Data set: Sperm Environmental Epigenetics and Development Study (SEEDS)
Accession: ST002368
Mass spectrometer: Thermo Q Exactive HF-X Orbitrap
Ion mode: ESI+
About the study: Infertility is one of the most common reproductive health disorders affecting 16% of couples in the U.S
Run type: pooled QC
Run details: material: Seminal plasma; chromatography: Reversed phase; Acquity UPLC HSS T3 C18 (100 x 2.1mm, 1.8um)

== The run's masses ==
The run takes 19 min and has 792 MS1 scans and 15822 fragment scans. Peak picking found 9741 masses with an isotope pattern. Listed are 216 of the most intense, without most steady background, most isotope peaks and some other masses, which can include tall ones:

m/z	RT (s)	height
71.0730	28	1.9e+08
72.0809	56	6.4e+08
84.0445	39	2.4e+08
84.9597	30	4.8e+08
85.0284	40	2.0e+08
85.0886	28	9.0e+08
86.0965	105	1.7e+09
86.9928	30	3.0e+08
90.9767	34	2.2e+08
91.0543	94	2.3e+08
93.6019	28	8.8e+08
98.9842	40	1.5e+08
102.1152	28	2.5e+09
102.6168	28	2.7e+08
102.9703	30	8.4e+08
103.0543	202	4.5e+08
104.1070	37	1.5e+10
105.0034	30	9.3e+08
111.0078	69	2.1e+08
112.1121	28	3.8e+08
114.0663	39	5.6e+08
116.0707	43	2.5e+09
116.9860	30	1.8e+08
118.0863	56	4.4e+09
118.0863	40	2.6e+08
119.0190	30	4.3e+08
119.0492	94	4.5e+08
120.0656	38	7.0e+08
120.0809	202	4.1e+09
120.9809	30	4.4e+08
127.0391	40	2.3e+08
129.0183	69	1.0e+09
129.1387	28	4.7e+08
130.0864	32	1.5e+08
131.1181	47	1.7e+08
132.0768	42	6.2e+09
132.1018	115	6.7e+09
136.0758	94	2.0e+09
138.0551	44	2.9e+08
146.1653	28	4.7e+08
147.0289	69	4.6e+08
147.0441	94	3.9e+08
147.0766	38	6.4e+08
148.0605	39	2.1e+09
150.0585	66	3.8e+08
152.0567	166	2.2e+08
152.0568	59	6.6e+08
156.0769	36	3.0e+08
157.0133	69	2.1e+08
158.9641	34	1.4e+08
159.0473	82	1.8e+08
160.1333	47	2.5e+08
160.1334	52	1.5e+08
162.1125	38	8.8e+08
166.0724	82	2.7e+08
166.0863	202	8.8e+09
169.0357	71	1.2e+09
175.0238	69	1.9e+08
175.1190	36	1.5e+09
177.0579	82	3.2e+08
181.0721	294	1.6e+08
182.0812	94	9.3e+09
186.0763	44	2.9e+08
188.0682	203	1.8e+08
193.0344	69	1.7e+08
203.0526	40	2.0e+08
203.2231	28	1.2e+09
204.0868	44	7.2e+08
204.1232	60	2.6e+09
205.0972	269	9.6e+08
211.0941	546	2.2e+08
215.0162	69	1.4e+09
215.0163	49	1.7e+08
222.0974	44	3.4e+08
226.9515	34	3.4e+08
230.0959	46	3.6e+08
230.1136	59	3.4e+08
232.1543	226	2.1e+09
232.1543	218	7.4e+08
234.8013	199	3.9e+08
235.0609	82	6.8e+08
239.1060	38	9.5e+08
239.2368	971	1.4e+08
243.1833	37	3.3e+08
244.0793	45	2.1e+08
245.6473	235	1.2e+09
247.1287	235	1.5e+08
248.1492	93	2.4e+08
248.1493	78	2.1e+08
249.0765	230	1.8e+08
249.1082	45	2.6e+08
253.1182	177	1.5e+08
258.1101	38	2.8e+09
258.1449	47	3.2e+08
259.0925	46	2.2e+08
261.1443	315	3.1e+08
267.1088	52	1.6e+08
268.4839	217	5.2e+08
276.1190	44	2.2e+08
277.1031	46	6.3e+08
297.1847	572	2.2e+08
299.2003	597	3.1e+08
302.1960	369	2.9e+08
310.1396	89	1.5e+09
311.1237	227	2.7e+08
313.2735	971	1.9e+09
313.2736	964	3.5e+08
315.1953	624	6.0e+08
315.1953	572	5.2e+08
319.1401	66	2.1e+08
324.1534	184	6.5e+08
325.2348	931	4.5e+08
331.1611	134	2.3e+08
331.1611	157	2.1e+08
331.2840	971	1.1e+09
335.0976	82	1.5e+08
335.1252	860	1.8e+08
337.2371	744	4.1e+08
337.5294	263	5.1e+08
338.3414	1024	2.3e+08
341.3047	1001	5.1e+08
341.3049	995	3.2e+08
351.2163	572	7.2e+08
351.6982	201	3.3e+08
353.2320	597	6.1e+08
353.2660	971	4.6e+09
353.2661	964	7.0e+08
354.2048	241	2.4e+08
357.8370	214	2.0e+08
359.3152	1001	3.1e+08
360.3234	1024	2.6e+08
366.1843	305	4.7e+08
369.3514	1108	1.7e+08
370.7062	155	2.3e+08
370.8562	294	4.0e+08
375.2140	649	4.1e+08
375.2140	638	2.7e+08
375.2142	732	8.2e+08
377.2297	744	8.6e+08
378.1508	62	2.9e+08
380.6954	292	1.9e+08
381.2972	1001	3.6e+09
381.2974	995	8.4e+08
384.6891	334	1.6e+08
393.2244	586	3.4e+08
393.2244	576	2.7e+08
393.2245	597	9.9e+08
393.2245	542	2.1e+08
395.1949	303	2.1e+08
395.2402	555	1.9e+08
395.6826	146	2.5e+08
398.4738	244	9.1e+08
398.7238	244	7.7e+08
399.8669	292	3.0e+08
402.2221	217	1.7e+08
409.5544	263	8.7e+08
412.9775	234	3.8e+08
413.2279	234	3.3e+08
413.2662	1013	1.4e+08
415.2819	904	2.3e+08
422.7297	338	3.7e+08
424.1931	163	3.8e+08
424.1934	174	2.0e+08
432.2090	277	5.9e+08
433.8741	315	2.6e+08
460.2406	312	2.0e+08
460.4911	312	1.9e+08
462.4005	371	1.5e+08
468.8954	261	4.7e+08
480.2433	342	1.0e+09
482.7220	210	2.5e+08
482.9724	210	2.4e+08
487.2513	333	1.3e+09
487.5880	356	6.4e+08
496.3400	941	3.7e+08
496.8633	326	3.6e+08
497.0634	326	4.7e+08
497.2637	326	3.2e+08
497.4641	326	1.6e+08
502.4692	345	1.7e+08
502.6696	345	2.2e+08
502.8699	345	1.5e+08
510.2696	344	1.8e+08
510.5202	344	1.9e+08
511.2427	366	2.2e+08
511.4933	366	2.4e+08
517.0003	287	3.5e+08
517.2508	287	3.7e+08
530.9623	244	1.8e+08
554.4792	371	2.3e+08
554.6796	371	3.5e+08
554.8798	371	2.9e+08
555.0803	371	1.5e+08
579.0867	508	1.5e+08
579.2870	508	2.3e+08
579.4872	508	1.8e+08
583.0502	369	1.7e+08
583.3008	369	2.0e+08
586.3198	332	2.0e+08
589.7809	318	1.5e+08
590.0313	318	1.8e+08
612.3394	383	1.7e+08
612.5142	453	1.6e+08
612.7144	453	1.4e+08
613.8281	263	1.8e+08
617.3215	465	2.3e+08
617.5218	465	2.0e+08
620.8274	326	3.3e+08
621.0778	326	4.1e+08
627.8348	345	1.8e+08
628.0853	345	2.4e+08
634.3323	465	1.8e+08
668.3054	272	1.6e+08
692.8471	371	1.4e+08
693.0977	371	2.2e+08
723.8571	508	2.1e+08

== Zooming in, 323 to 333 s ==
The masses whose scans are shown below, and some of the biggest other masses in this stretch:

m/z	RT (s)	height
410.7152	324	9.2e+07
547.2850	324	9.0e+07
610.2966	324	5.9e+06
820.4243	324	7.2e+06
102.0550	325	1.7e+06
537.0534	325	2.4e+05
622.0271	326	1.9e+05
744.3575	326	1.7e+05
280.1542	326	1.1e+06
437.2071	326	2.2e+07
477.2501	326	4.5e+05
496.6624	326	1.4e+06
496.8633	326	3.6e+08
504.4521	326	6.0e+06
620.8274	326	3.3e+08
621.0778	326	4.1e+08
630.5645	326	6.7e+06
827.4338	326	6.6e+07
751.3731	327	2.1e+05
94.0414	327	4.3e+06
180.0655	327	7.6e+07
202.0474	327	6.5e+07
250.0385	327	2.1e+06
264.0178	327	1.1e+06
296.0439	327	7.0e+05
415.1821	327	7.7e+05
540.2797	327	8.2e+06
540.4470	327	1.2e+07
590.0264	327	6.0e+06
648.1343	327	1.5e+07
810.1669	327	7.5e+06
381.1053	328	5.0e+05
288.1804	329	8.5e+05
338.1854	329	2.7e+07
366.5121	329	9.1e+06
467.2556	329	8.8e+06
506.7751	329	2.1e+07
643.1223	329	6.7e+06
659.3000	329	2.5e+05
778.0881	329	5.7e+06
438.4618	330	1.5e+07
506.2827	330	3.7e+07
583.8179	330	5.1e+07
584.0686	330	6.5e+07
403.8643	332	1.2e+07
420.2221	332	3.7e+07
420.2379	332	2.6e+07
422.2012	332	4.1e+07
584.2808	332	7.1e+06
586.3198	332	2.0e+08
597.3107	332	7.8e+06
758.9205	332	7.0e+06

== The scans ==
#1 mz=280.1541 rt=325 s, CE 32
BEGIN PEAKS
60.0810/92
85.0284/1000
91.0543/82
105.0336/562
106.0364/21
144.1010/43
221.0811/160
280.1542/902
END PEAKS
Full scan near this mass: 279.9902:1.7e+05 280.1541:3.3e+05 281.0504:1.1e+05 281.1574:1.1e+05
Ion formula C15H22NO4+; adduct and structure open. (p = 1.00).
Fragment ions:
- 280.1542: C15H22NO4+ (precursor)
- 221.0811: C12H13O4+
- 105.0336: C7H5O+
- 91.0543: C7H7+
- 85.0284: C4H5O2+
- 60.0810: C3H10N+

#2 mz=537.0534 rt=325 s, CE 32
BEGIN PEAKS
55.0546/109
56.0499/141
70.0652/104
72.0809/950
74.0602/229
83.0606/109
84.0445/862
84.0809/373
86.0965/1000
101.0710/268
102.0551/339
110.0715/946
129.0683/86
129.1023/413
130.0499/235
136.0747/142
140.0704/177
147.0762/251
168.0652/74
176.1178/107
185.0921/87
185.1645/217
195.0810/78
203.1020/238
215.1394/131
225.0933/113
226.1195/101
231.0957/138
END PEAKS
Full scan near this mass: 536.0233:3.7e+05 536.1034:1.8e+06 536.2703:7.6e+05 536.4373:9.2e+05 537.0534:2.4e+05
Small ions: 147.0762 C5H11N2O3+, 140.0704 C7H10NO2+, 130.0499 C5H8NO3+, 129.1023 C6H13N2O+, 110.0715 C5H8N3+, 102.0551 C4H8NO2+, 101.0710 C4H9N2O+, 86.0965 C5H12N+, 84.0809 C5H10N+, 84.0445 C4H6NO+, 83.0606 C4H7N2+, 74.0602 C3H8NO+, 72.0809 C4H10N+, 70.0652 C4H8N+, 56.0499 C3H6N+, 55.0546 C4H7+. Often a marker: 110.0715 (histidine immonium), 86.0965 (leucine or isoleucine immonium), 84.0809 (lysine or pipecolate immonium); isomers are possible. Formula: undetermined. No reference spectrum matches. The spectrum may be mixed.

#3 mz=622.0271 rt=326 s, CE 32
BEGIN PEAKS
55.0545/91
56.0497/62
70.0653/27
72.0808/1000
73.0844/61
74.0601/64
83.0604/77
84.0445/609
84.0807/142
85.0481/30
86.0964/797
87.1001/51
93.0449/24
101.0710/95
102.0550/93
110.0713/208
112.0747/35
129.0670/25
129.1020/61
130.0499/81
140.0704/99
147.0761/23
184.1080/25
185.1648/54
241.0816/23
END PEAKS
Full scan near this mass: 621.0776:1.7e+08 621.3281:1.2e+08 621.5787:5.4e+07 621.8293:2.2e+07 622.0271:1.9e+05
Small ions: 140.0704 C7H10NO2+, 130.0499 C5H8NO3+, 129.1020 C6H13N2O+, 110.0713 C5H8N3+, 102.0550 C4H8NO2+, 101.0710 C4H9N2O+, 86.0964 C5H12N+, 84.0807 C5H10N+, 84.0445 C4H6NO+, 83.0604 C4H7N2+, 74.0601 C3H8NO+, 72.0808 C4H10N+, 56.0497 C3H6N+, 55.0545 C4H7+. Often a marker: 110.0713 (histidine immonium), 86.0964 (leucine or isoleucine immonium), 84.0445 (glutamate or glutamine fragment); isomers are possible. Formula: undetermined. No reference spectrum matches. The spectrum may be mixed.

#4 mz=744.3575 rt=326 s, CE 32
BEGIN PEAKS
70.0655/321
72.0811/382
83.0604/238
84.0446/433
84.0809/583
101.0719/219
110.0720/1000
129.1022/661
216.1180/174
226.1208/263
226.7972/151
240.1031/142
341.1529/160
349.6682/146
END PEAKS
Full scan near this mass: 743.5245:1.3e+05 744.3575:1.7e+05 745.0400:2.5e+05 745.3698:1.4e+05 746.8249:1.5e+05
Small ions: 129.1022 C6H13N2O+, 84.0809 C5H10N+, 84.0446 C4H6NO+, 83.0604 C4H7N2+, 72.0811 C4H10N+, 70.0655 C4H8N+. Often a marker: 84.0809 (lysine or pipecolate immonium), 84.0446 (glutamate or glutamine fragment), 70.0655 (proline immonium); isomers are possible. Formula: undetermined. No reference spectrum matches. The spectrum may be mixed.

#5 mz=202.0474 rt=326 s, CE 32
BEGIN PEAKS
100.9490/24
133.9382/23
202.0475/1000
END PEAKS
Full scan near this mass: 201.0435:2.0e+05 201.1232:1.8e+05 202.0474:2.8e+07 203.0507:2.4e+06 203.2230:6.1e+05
Ion formula C9H9NNaO3+; adduct and structure open. Another ion of the same compound would help confirm this.

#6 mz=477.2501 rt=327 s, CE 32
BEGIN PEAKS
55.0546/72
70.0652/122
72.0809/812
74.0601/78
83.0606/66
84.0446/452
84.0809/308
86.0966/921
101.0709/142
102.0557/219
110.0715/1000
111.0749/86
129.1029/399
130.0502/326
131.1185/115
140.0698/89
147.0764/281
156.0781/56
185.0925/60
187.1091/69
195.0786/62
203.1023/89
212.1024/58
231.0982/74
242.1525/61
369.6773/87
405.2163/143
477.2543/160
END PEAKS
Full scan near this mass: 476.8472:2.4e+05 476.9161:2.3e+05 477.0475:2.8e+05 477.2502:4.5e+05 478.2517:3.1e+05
Small ions: 147.0764 C5H11N2O3+, 131.1185 C6H15N2O+, 130.0502 C5H8NO3+, 129.1029 C6H13N2O+, 110.0715 C5H8N3+, 102.0557 C4H8NO2+, 101.0709 C4H9N2O+, 86.0966 C5H12N+, 84.0809 C5H10N+, 84.0446 C4H6NO+, 83.0606 C4H7N2+, 74.0601 C3H8NO+, 72.0809 C4H10N+, 70.0652 C4H8N+, 55.0546 C4H7+. Often a marker: 110.0715 (histidine immonium), 86.0966 (leucine or isoleucine immonium), 84.0809 (lysine or pipecolate immonium); isomers are possible. Formula: undetermined. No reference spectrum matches. The spectrum may be mixed.

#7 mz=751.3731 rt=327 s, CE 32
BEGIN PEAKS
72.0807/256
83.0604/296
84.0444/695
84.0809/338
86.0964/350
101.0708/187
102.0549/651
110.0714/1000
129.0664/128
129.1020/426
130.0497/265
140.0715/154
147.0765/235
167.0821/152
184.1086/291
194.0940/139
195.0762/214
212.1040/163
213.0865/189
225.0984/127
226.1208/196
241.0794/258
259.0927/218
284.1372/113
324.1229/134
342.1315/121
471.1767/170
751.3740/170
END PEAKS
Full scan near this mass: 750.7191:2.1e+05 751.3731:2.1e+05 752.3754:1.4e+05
Formula only (level 4): C41H47FN8O5, [M+H]+.
Fragment ions:
- 751.3740: C41H48FN8O5+ (precursor)
- 284.1372: C8H19FN5O5+
- 259.0927: C19H12F+
- 225.0984: C9H13N4O3+
- 195.0762: C9H11N2O3+
- 194.0940: C6H13FN3O3+
- 147.0765: C5H11N2O3+
- 130.0497: C5H8NO3+
- 129.1020: C6H13N2O+
- 129.0664: C5H9N2O2+
- 110.0714: C5H8N3+
- 102.0549: C4H8NO2+
- 101.0708: C4H9N2O+
- 86.0964: C5H12N+
- 84.0809: C5H10N+
- 84.0444: C4H6NO+
- 83.0604: C4H7N2+
- 72.0807: C4H10N+

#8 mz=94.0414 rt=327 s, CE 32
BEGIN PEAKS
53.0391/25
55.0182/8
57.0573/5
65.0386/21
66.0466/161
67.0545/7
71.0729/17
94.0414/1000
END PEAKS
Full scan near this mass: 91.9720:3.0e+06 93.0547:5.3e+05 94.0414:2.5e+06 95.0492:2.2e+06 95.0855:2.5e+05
Precursor loses CO to 66.0466. Small ions: 65.0386 C5H5+, 53.0391 C4H5+. Formula: undetermined. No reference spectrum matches.

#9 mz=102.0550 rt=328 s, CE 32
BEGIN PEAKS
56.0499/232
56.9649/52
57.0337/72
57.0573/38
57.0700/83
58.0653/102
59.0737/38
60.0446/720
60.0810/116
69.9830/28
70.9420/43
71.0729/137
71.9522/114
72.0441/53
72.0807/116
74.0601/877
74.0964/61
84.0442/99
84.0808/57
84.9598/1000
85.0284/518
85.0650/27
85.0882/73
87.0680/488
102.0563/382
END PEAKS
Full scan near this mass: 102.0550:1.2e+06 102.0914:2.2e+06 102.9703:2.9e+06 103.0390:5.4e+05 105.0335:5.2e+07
Ion formula C4H8NO2+; adduct and structure open. (p = 0.98) The spectrum may be mixed.
Fragment ions:
- 85.0284: C4H5O2+
- 84.0442: C4H6NO+
- 74.0601: C3H8NO+
- 72.0441: C3H6NO+
- 60.0446: C2H6NO+
- 58.0653: C3H8N+
- 57.0337: C3H5O+
- 56.0499: C3H6N+

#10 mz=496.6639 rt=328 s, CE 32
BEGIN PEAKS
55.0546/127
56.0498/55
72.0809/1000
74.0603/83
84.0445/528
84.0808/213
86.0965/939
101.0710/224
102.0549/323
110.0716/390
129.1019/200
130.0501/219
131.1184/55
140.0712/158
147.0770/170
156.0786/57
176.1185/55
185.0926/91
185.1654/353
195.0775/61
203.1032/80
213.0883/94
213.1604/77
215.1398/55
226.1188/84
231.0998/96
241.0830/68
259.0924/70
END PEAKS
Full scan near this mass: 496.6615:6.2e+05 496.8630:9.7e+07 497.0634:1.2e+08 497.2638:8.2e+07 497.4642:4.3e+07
Small ions: 147.0770 C5H11N2O3+, 140.0712 C7H10NO2+, 131.1184 C6H15N2O+, 130.0501 C5H8NO3+, 110.0716 C5H8N3+, 102.0549 C4H8NO2+, 101.0710 C4H9N2O+, 86.0965 C5H12N+, 84.0808 C5H10N+, 84.0445 C4H6NO+, 74.0603 C3H8NO+, 72.0809 C4H10N+, 56.0498 C3H6N+, 55.0546 C4H7+. Often a marker: 110.0716 (histidine immonium), 86.0965 (leucine or isoleucine immonium), 84.0808 (lysine or pipecolate immonium); isomers are possible. Formula: undetermined. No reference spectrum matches. The spectrum may be mixed.

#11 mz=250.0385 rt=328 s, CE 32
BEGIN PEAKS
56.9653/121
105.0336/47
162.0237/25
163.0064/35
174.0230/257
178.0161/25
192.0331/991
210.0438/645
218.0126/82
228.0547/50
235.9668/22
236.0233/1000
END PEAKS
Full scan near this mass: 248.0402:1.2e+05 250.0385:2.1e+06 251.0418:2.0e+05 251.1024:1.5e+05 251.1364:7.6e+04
Reads as calcium adduct ion (CaC10H12NO4+). (p = 0.83)

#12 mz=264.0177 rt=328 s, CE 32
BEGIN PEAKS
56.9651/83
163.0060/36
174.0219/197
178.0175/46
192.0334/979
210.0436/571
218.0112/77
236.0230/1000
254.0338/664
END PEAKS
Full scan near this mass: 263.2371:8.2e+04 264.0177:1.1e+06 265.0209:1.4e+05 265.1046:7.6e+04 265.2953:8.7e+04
Reads as calcium adduct ion (CaC10H10NO5+). (p = 0.86)

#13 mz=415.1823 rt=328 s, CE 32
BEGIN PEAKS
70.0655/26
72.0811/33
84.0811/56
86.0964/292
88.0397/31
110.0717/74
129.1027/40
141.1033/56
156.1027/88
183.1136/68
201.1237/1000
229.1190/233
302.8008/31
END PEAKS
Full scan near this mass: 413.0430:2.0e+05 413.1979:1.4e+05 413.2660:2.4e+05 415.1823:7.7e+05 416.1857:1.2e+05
Best ion formula, uncertain: C17H27N4O8+. (p = 0.60).
Structure candidates, most likely first:
- CC(C)CC1NC(=O)C(CC(=O)O)NC(=O)C(C)NC(=O)C(CC(=O)O)NC1=O as [M+H]+ (in silico) 0.05
- CC(C)CC(NC(=O)C(N)CC(=O)O)C(=O)NC(CC(=O)O)C(=O)NC(C)C(=O)O as [M+H-H2O]+ (in silico) 0.03
- CC(C)CC1NC(=O)C(CC(=O)O)NC(=O)C(CC(=O)O)NC(=O)C(C)NC1=O as [M+H]+ (in silico) 0.03
- something else 0.89
Fragment ions:
- 229.1190: C10H17N2O4+
- 201.1237: C9H17N2O3+
- 183.1136: C9H15N2O2+
- 156.1027: C8H14NO2+
- 141.1033: C7H13N2O+
- 110.0717: C5H8N3+
- 86.0964: C5H12N+
- 84.0811: C5H10N+

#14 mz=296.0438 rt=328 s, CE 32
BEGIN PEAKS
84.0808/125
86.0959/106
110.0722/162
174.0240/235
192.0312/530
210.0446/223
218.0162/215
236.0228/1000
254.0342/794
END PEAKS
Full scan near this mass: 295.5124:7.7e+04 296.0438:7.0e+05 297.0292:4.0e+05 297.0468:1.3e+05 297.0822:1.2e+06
Precursor loses C2H2O to 254.0342, C2H4O2 to 236.0228, C3H2O3 to 210.0446. Small ions: 86.0959 C5H12N+, 84.0808 C5H10N+. Formula: undetermined. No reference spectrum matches.

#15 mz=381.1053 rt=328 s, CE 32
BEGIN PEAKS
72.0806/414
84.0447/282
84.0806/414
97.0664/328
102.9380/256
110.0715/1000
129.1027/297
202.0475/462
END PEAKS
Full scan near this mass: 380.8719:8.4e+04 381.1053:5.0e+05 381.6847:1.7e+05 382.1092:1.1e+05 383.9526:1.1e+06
Best ion formula, uncertain: C18H18N2NaO6+. This scan alone may not settle the call. (p = 0.85).
Fragment ions:
- 202.0475: C9H9NNaO3+
- 129.1027: C6H13N2O+
- 84.0806: C5H10N+
- 84.0447: C4H6NO+
- 72.0806: C4H10N+

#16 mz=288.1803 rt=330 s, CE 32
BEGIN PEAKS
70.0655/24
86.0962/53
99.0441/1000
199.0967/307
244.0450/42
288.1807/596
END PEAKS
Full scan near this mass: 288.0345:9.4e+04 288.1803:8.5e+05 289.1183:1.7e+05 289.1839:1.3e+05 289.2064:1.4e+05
Best ion formula, uncertain: C14H26NO5+. (p = 0.74).
Fragment ions:
- 288.1807: C14H26NO5+ (precursor)
- 199.0967: C10H15O4+
- 99.0441: C5H7O2+
- 86.0962: C5H12N+

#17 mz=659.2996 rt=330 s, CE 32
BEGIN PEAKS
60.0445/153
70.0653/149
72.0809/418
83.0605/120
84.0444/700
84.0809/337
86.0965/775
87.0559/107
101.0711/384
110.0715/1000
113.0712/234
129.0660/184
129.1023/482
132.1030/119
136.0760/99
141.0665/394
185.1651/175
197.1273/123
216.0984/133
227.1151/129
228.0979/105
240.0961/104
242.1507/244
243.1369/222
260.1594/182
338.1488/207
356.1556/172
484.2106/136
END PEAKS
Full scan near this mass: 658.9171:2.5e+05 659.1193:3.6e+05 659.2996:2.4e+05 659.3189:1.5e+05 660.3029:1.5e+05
Small ions: 141.0665 C6H9N2O2+, 136.0760 C8H10NO+, 129.1023 C6H13N2O+, 129.0660 C5H9N2O2+, 113.0712 C5H9N2O+, 110.0715 C5H8N3+, 101.0711 C4H9N2O+, 87.0559 C3H7N2O+, 86.0965 C5H12N+, 84.0809 C5H10N+, 84.0444 C4H6NO+, 83.0605 C4H7N2+, 72.0809 C4H10N+, 70.0653 C4H8N+, 60.0445 C2H6NO+. Often a marker: 110.0715 (histidine immonium), 86.0965 (leucine or isoleucine immonium), 84.0809 (lysine or pipecolate immonium); isomers are possible. Formula: undetermined. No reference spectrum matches. The spectrum may be mixed.

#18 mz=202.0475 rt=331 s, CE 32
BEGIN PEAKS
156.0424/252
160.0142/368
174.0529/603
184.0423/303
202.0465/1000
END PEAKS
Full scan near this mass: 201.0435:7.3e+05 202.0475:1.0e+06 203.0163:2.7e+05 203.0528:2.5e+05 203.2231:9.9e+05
Best ion formula, uncertain: C9H9NNaO3+. (p = 0.79).
Fragment ions:
- 202.0465: C9H9NNaO3+ (precursor)
- 174.0529: C8H9NNaO2+
- 160.0142: C7H5NaO3+•
- 156.0424: C8H7NNaO+

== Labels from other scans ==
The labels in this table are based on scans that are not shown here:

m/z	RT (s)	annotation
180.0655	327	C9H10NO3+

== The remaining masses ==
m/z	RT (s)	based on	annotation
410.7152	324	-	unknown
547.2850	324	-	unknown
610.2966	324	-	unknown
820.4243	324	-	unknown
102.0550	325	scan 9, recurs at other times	C4H8NO2+ (the spectrum may be mixed) (perhaps background, or a peak's tail)
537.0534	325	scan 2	unknown
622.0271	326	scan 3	unknown
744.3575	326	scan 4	unknown
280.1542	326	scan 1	C15H22NO4+
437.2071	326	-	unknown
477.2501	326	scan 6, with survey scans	probably an isotope peak of 476.2479
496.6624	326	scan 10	unknown
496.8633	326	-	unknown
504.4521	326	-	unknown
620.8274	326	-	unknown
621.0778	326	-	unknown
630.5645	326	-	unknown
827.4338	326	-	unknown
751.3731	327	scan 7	probably C41H47FN8O5 [M+H]+
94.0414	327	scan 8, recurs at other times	unknown (perhaps background, or a peak's tail)
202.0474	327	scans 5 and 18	probably C9H9NNaO3+
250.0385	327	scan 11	probably a calcium adduct ion
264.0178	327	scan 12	probably a calcium adduct ion
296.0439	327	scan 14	unknown
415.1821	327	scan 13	tentatively C17H27N4O8+
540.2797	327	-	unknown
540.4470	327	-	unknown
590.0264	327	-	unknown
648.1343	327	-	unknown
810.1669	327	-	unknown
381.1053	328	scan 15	tentatively C18H18N2NaO6+
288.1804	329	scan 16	tentatively C14H26NO5+
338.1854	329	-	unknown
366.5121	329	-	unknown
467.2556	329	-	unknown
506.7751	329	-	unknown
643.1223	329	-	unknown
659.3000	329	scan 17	unknown
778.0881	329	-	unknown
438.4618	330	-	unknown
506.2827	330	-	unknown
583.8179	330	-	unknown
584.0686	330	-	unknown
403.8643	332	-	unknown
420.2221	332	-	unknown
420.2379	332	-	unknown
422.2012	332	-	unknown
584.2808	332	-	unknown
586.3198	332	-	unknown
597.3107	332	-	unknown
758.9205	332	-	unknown